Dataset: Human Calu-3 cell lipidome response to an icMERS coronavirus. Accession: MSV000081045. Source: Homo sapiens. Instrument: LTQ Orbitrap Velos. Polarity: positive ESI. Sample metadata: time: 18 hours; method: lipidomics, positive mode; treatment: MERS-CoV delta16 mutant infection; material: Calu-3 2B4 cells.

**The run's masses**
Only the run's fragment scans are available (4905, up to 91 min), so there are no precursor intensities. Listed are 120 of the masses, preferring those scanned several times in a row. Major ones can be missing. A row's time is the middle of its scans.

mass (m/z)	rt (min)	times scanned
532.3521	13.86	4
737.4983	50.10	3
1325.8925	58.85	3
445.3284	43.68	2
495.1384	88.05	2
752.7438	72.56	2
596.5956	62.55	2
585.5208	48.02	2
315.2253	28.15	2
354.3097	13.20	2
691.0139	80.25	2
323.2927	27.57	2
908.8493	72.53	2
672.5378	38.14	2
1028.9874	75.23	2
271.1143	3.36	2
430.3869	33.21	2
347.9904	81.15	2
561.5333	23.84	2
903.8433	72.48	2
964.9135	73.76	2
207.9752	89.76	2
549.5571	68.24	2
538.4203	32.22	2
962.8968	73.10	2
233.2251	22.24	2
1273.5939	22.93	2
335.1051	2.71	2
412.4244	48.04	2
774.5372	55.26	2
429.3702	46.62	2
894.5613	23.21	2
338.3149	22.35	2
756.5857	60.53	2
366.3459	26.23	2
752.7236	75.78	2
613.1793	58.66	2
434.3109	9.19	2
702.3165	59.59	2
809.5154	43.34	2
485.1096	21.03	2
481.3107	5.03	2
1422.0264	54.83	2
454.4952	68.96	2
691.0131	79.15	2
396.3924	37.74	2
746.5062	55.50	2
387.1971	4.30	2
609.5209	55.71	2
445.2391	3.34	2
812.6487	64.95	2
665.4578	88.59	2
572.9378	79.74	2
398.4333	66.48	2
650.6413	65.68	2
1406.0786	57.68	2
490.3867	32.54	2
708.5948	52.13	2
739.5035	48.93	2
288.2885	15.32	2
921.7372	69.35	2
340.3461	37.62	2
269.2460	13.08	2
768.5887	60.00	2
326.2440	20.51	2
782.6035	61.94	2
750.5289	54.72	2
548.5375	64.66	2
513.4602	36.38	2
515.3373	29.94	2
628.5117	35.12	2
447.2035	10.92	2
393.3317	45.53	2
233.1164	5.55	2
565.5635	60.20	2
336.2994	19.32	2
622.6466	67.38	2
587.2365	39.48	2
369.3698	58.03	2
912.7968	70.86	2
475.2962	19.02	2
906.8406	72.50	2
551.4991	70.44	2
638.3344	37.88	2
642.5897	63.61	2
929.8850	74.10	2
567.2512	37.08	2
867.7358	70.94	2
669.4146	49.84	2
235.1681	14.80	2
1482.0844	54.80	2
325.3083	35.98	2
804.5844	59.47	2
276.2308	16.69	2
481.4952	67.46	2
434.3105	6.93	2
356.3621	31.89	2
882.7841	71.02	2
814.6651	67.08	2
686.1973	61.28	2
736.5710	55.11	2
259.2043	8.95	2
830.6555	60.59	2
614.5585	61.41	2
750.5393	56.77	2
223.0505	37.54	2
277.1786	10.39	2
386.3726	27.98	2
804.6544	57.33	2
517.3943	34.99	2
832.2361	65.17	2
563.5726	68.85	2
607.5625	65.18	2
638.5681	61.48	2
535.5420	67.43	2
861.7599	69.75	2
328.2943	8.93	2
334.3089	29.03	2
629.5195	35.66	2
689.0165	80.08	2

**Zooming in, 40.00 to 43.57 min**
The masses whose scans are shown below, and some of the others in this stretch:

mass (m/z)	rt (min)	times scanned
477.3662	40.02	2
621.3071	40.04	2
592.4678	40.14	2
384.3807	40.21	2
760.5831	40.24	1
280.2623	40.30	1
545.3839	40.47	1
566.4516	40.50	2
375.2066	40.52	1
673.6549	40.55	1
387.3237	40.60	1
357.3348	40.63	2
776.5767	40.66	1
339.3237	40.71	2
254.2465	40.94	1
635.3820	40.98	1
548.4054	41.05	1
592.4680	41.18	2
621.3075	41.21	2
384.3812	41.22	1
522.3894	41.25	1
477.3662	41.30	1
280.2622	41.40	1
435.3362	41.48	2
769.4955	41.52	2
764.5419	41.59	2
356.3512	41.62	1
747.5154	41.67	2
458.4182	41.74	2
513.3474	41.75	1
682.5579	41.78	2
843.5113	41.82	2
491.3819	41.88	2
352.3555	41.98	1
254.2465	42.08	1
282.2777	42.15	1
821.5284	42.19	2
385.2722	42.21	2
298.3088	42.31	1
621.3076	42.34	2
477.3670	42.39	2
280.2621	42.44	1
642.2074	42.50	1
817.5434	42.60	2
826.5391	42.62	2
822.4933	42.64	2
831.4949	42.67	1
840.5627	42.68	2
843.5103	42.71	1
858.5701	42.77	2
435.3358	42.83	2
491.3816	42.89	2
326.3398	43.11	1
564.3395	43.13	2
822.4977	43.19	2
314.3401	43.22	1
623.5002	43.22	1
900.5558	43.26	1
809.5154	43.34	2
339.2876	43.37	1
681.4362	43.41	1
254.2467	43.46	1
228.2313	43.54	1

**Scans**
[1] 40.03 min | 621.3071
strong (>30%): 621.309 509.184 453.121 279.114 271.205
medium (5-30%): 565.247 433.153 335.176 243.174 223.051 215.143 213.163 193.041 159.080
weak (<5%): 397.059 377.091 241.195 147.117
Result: Likely formula C33H50O7P2 ([M+H]+, ion C33H51O7P2+). Likely class: Benzene and substituted derivatives.
Annotated peaks: 147.117 = C11H15+; 159.080 = C11H11O+; 213.163 = C16H21+; 215.143 = C15H19O+; 223.051 = C11H12O3P+; 241.195 = C18H25+; 243.174 = C17H23O+; 271.205 = C19H27O+; 279.114 = C15H20O3P+; 335.176 = C19H28O3P+; 377.091 = C15H23O7P2+; 397.059 = C17H19O7P2+; 433.153 = C19H31O7P2+; 453.121 = C21H27O7P2+; 509.184 = C25H35O7P2+; 565.247 = C29H43O7P2+ loss of C4H8; 621.309 = C33H51O7P2+ (precursor)

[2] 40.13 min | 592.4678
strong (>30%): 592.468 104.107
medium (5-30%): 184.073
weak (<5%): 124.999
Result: Lipid LPC O-24:1 (C32H66NO6P, [M+H]+); chains and positions are not fixed.
Annotated peaks: 104.107 = C5H14NO+; 184.073 = C5H15NO4P+; 592.468 = C32H67NO6P+ (precursor)

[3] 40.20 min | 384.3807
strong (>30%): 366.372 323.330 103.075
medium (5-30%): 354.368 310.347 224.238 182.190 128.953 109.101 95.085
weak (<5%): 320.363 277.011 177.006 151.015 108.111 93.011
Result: Likely formula C24H49NO2 ([M+H]+, ion C24H50NO2+).
Annotated peaks: 95.085 = C7H11+; 103.075 = C5H11O2+; 109.101 = C8H13+; 182.190 = C12H24N+; 310.347 = C21H44N+ loss of C3H6O2; 323.330 = C22H43O+ loss of C2H7NO; 366.372 = C24H48NO+ loss of H2O

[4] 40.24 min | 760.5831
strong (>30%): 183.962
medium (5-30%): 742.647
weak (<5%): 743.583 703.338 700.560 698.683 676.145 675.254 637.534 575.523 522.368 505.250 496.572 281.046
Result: Tentative composition C42H83NO8P+. This scan alone may not settle the call. Much of the strong signal is not assigned to this ion.

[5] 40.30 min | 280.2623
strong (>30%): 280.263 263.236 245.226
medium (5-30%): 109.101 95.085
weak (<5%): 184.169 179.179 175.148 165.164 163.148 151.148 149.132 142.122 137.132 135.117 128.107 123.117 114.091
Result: The ion is C18H34NO+. Likely class: Fatty Acyls.
Annotated peaks: 95.085 = C7H11+; 109.101 = C8H13+; 114.091 = C6H12NO+; 123.117 = C9H15+; 128.107 = C7H14NO+; 135.117 = C10H15+; 137.132 = C10H17+; 142.122 = C8H16NO+; 149.132 = C11H17+; 151.148 = C11H19+; 163.148 = C12H19+; 165.164 = C12H21+; 179.179 = C13H23+; 184.169 = C11H22NO+ loss of C7H12; 245.226 = C18H29+ loss of H2O + NH3; 263.236 = C18H31O+ loss of NH3; 280.263 = C18H34NO+ (precursor)

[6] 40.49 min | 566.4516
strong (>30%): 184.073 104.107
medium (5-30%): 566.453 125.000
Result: The ion is C30H65NO6P+. Likely class: Glycerophospholipids.
Annotated peaks: 104.107 = C5H14NO+; 125.000 = C2H6O4P+; 184.073 = C5H15NO4P+; 566.453 = C30H65NO6P+ (precursor)

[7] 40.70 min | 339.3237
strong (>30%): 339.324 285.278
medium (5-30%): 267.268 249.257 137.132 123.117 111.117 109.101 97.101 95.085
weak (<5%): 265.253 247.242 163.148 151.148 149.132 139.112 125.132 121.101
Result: The ion is C22H43O2+.
Annotated peaks: 95.085 = C7H11+; 97.101 = C7H13+; 109.101 = C8H13+; 111.117 = C8H15+; 121.101 = C9H13+; 123.117 = C9H15+; 125.132 = C9H17+; 137.132 = C10H17+; 149.132 = C11H17+; 151.148 = C11H19+; 249.257 = C18H33+ loss of C4H10O2; 265.253 = C18H33O+ loss of C4H10O; 267.268 = C18H35O+ loss of C4H8O; 285.278 = C18H37O2+ loss of C4H6; 339.324 = C22H43O2+ (precursor)

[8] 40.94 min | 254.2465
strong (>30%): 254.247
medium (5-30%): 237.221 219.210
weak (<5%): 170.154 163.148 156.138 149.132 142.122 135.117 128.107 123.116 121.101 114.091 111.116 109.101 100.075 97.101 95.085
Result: Likely formula C16H31NO ([M+H]+, ion C16H32NO+).
Annotated peaks: 95.085 = C7H11+; 97.101 = C7H13+; 100.075 = C5H10NO+; 109.101 = C8H13+; 111.116 = C8H15+; 114.091 = C6H12NO+; 121.101 = C9H13+; 123.116 = C9H15+; 128.107 = C7H14NO+; 135.117 = C10H15+; 142.122 = C8H16NO+; 156.138 = C9H18NO+ loss of C7H14; 170.154 = C10H20NO+ loss of C6H12; 219.210 = C16H27+ loss of H2O + NH3; 237.221 = C16H29O+ loss of NH3; 254.247 = C16H32NO+ (precursor)

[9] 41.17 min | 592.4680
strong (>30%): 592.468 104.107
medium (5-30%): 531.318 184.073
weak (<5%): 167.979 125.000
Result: Lipid LPC O-24:1 (C32H66NO6P, [M+H]+); chains and positions are not fixed.
Annotated peaks: 104.107 = C5H14NO+; 184.073 = C5H15NO4P+; 592.468 = C32H67NO6P+ (precursor)

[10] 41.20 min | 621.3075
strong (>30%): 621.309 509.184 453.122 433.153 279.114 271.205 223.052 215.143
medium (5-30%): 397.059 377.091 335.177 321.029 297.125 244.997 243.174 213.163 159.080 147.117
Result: Likely formula C33H50O7P2 ([M+H]+, ion C33H51O7P2+). Likely class: Benzene and substituted derivatives.
Annotated peaks: 147.117 = C11H15+; 159.080 = C11H11O+; 213.163 = C16H21+; 215.143 = C15H19O+; 223.052 = C11H12O3P+; 243.174 = C17H23O+; 244.997 = C5H11O7P2+; 271.205 = C19H27O+; 279.114 = C15H20O3P+; 297.125 = C15H22O4P+; 321.029 = C11H15O7P2+; 335.177 = C19H28O3P+; 377.091 = C15H23O7P2+; 397.059 = C17H19O7P2+; 433.153 = C19H31O7P2+; 453.122 = C21H27O7P2+; 509.184 = C25H35O7P2+; 621.309 = C33H51O7P2+ (precursor)

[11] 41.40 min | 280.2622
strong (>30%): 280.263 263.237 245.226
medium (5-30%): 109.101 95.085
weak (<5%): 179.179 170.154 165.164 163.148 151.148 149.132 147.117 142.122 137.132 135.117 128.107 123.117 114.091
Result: The ion is C18H34NO+. Likely class: Fatty Acyls.
Annotated peaks: 95.085 = C7H11+; 109.101 = C8H13+; 114.091 = C6H12NO+; 123.117 = C9H15+; 128.107 = C7H14NO+; 135.117 = C10H15+; 137.132 = C10H17+; 142.122 = C8H16NO+; 147.117 = C11H15+; 149.132 = C11H17+; 151.148 = C11H19+; 163.148 = C12H19+; 165.164 = C12H21+; 170.154 = C10H20NO+; 179.179 = C13H23+; 245.226 = C18H29+ loss of H2O + NH3; 263.237 = C18H31O+ loss of NH3; 280.263 = C18H34NO+ (precursor)

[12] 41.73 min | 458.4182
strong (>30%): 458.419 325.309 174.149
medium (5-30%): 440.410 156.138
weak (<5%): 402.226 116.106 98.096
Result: Likely formula C27H55NO4 ([M+H]+, ion C27H56NO4+).
Annotated peaks: 156.138 = C9H18NO+; 174.149 = C9H20NO2+; 325.309 = C21H41O2+; 440.410 = C27H54NO3+ loss of H2O; 458.419 = C27H56NO4+ (precursor)
Candidates for C27H55NO4 [M+H]+, with the chance of each: CCCCCCCCCCCCCCCCCC(=O)OC(C)CN(CC(C)O)CC(C)O (in silico), p=0.10; other, p=0.90

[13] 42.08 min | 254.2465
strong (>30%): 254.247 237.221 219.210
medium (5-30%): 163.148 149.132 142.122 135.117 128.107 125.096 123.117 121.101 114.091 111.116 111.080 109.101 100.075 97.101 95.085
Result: Likely formula C16H31NO ([M+H]+, ion C16H32NO+). Likely class: Fatty Acyls.
Annotated peaks: 95.085 = C7H11+; 97.101 = C7H13+; 100.075 = C5H10NO+; 109.101 = C8H13+; 111.080 = C7H11O+; 111.116 = C8H15+; 114.091 = C6H12NO+; 121.101 = C9H13+; 123.117 = C9H15+; 125.096 = C8H13O+; 128.107 = C7H14NO+; 135.117 = C10H15+; 142.122 = C8H16NO+; 219.210 = C16H27+ loss of H2O + NH3; 237.221 = C16H29O+ loss of NH3; 254.247 = C16H32NO+ (precursor)

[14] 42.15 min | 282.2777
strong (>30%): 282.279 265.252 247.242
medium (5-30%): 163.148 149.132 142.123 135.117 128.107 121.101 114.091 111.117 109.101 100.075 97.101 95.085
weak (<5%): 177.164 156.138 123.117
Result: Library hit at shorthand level: FA 18:1 amide | C18H35NO | [M+H]+. Double-bond position and branching are not determined. Class: fatty acid amide.
Annotated peaks: 95.085 = C7H11+; 97.101 = C7H13+; 100.075 = C5H10NO+; 109.101 = C8H13+; 111.117 = C8H15+; 114.091 = C6H12NO+; 121.101 = C9H13+; 123.117 = C9H15+; 128.107 = C7H14NO+; 135.117 = C10H15+; 142.123 = C8H16NO+; 149.132 = C11H17+; 156.138 = C9H18NO+; 247.242 = C18H31+ loss of H2O + NH3; 265.252 = C18H33O+ loss of NH3; 282.279 = C18H36NO+ (precursor)

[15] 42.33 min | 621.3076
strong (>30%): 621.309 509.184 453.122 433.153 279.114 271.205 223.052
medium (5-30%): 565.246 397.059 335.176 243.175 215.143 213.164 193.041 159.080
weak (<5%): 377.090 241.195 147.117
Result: Likely formula C33H50O7P2 ([M+H]+, ion C33H51O7P2+). Likely class: Benzene and substituted derivatives.
Annotated peaks: 147.117 = C11H15+; 159.080 = C11H11O+; 213.164 = C16H21+; 215.143 = C15H19O+; 223.052 = C11H12O3P+; 241.195 = C18H25+; 243.175 = C17H23O+; 271.205 = C19H27O+; 279.114 = C15H20O3P+; 335.176 = C19H28O3P+; 377.090 = C15H23O7P2+; 397.059 = C17H19O7P2+; 433.153 = C19H31O7P2+; 453.122 = C21H27O7P2+; 509.184 = C25H35O7P2+; 565.246 = C29H43O7P2+ loss of C4H8; 621.309 = C33H51O7P2+ (precursor)

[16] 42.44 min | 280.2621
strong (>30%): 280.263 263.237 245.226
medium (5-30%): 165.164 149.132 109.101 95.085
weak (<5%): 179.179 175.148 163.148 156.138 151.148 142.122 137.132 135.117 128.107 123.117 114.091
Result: The ion is C18H34NO+. Likely class: Fatty Acyls.
Annotated peaks: 95.085 = C7H11+; 109.101 = C8H13+; 114.091 = C6H12NO+; 123.117 = C9H15+; 128.107 = C7H14NO+; 135.117 = C10H15+; 137.132 = C10H17+; 142.122 = C8H16NO+; 149.132 = C11H17+; 151.148 = C11H19+; 156.138 = C9H18NO+; 163.148 = C12H19+; 165.164 = C12H21+; 179.179 = C13H23+; 245.226 = C18H29+ loss of H2O + NH3; 263.237 = C18H31O+ loss of NH3; 280.263 = C18H34NO+ (precursor)

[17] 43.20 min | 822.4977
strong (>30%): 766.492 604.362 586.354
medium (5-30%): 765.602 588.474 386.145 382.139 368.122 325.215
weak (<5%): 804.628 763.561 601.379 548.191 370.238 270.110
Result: Likely formula C48H69N3O7 ([M+Na]+, ion C48H69N3NaO7+). This scan alone may not settle the call.
Annotated peaks: 586.354 = C37H48NO5+; 766.492 = C48H66N2O6+•
Candidates for C48H69N3O7 [M+Na]+, with the chance of each: CC(C)(C)c1cc(Cn2c(=O)n(Cc3cc(C(C)(C)C)c(O)c(C(C)(C)C)c3)c(=O)n(Cc3cc(C(C)(C)C)c(O)c(C(C)(C)CO)c3)c2=O)cc(C(C)(C)C)c1O (in silico), p=0.05; CC(C)(C)c1cc(Cn2c(=O)n(Cc3cc(C(C)(C)C)c(O)c(C(C)(C)C)c3)c(=O)n(C(O)c3cc(C(C)(C)C)c(O)c(C(C)(C)C)c3)c2=O)cc(C(C)(C)C)c1O (in silico), p=0.03; CC(C)(C)c1cc(Cn2c(=O)n(Cc3cc(C(C)(C)C)c(O)c(C(C)(C)C)c3)c(=O)n(Cc3cc(C(C)(C)C)c(O)c(C(C)(C)C)c3O)c2=O)cc(C(C)(C)C)c1O (in silico), p=0.03; other, p=0.89

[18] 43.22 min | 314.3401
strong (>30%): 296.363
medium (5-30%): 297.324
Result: Tentative composition C20H44NO+.

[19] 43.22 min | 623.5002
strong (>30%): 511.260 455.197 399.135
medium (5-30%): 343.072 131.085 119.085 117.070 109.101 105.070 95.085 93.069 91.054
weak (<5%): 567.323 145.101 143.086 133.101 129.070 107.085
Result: Small ions: 131.085 C10H11+, 119.085 C9H11+, 117.070 C9H9+, 109.101 C8H13+, 105.070 C8H9+, 95.085 C7H11+, 93.069 C7H9+, 91.054 C7H7+. No formula scored well. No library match.

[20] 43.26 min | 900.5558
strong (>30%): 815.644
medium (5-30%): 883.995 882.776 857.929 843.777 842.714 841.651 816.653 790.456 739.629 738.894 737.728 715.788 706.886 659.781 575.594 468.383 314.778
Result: Tentative composition C47H83NO13P+. Another ion of the same compound would help confirm this.

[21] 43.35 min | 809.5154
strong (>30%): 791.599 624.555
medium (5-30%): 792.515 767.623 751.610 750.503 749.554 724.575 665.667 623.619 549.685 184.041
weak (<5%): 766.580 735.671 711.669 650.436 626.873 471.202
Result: Tentative composition C41H78O13P+. Another ion of the same compound would help confirm this.

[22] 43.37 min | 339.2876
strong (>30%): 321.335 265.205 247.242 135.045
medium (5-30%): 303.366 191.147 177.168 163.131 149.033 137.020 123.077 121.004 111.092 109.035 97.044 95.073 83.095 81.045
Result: Tentative composition C21H39O3+. Much of the strong signal is not assigned to this ion.

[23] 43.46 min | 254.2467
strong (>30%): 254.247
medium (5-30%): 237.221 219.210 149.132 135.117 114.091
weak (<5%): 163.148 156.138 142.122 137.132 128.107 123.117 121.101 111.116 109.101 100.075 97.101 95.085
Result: A weak lead: FA 16:1 amide, C16H31NO, [M+H]+.
Annotated peaks: 95.085 = C7H11+; 97.101 = C7H13+; 100.075 = C5H10NO+; 109.101 = C8H13+; 111.116 = C8H15+; 114.091 = C6H12NO+; 121.101 = C9H13+; 123.117 = C9H15+; 128.107 = C7H14NO+; 135.117 = C10H15+; 137.132 = C10H17+; 142.122 = C8H16NO+; 156.138 = C9H18NO+ loss of C7H14; 219.210 = C16H27+ loss of H2O + NH3; 237.221 = C16H29O+ loss of NH3; 254.247 = C16H32NO+ (precursor)

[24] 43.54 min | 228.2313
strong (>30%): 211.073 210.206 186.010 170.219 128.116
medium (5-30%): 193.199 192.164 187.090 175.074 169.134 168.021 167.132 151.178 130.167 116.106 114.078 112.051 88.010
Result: Tentative composition C14H30NO+. This scan alone may not settle the call. Much of the strong signal is not assigned to this ion.

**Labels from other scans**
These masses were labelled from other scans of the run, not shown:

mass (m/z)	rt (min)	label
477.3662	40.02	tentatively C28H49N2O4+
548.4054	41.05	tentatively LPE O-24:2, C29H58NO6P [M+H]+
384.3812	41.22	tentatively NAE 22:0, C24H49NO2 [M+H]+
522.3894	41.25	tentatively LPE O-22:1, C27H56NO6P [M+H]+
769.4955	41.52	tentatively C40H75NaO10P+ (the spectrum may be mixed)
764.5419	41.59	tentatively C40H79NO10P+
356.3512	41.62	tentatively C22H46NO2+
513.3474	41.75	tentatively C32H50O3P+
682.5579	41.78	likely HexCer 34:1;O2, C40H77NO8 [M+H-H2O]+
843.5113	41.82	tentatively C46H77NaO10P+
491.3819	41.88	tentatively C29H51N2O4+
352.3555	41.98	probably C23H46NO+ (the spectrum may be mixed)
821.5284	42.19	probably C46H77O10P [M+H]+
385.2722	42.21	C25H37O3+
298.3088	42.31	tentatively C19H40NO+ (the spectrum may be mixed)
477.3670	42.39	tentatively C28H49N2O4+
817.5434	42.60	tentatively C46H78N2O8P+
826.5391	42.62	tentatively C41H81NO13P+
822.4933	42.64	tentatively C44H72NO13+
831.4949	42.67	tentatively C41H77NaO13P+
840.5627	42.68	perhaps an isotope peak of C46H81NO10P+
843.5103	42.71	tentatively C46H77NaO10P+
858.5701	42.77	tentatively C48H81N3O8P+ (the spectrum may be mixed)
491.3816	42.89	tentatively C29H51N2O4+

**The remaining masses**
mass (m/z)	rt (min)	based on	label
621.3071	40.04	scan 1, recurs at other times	probably C33H50O7P2 [M+H]+ (perhaps background, or a peak's tail)
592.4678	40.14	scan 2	LPC O-24:1, C32H66NO6P [M+H]+
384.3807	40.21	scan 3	probably C24H49NO2 [M+H]+
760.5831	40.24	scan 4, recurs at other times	tentatively C42H83NO8P+ (the spectrum may be mixed) (perhaps background, or a peak's tail)
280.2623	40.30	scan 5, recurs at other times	C18H34NO+ (perhaps background, or a peak's tail)
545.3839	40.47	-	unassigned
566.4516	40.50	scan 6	C30H65NO6P+
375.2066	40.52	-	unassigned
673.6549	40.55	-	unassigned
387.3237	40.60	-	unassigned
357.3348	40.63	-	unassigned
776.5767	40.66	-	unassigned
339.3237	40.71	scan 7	C22H43O2+
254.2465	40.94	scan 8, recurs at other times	probably C16H31NO [M+H]+ (perhaps background, or a peak's tail)
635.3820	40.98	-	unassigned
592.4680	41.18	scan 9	LPC O-24:1, C32H66NO6P [M+H]+
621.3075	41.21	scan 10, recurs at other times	probably C33H50O7P2 [M+H]+ (perhaps background, or a peak's tail)
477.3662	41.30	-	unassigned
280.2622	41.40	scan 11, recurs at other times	C18H34NO+ (perhaps background, or a peak's tail)
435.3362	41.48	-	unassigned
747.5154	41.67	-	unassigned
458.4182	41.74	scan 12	probably C27H55NO4 [M+H]+
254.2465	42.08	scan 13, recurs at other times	probably C16H31NO [M+H]+ (perhaps background, or a peak's tail)
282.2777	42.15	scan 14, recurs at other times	putatively FA 18:1 amide, C18H35NO [M+H]+, usually a lab contaminant (perhaps background, or a peak's tail)
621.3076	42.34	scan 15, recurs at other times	probably C33H50O7P2 [M+H]+ (perhaps background, or a peak's tail)
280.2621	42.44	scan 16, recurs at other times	C18H34NO+ (perhaps background, or a peak's tail)
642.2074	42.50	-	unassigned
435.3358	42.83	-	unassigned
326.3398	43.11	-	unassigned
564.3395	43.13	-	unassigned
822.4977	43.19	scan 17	probably C48H69N3O7 [M+Na]+
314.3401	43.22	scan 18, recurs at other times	tentatively C20H44NO+ (perhaps background, or a peak's tail)
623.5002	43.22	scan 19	unassigned
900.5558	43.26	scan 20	tentatively C47H83NO13P+
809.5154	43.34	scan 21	tentatively C41H78O13P+
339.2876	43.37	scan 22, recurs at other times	tentatively C21H39O3+ (the spectrum may be mixed) (perhaps background, or a peak's tail)
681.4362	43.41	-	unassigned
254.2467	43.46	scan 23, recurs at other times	tentatively FA 16:1 amide, C16H31NO [M+H]+ (perhaps background, or a peak's tail)
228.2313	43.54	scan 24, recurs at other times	tentatively C14H30NO+ (the spectrum may be mixed) (perhaps background, or a peak's tail)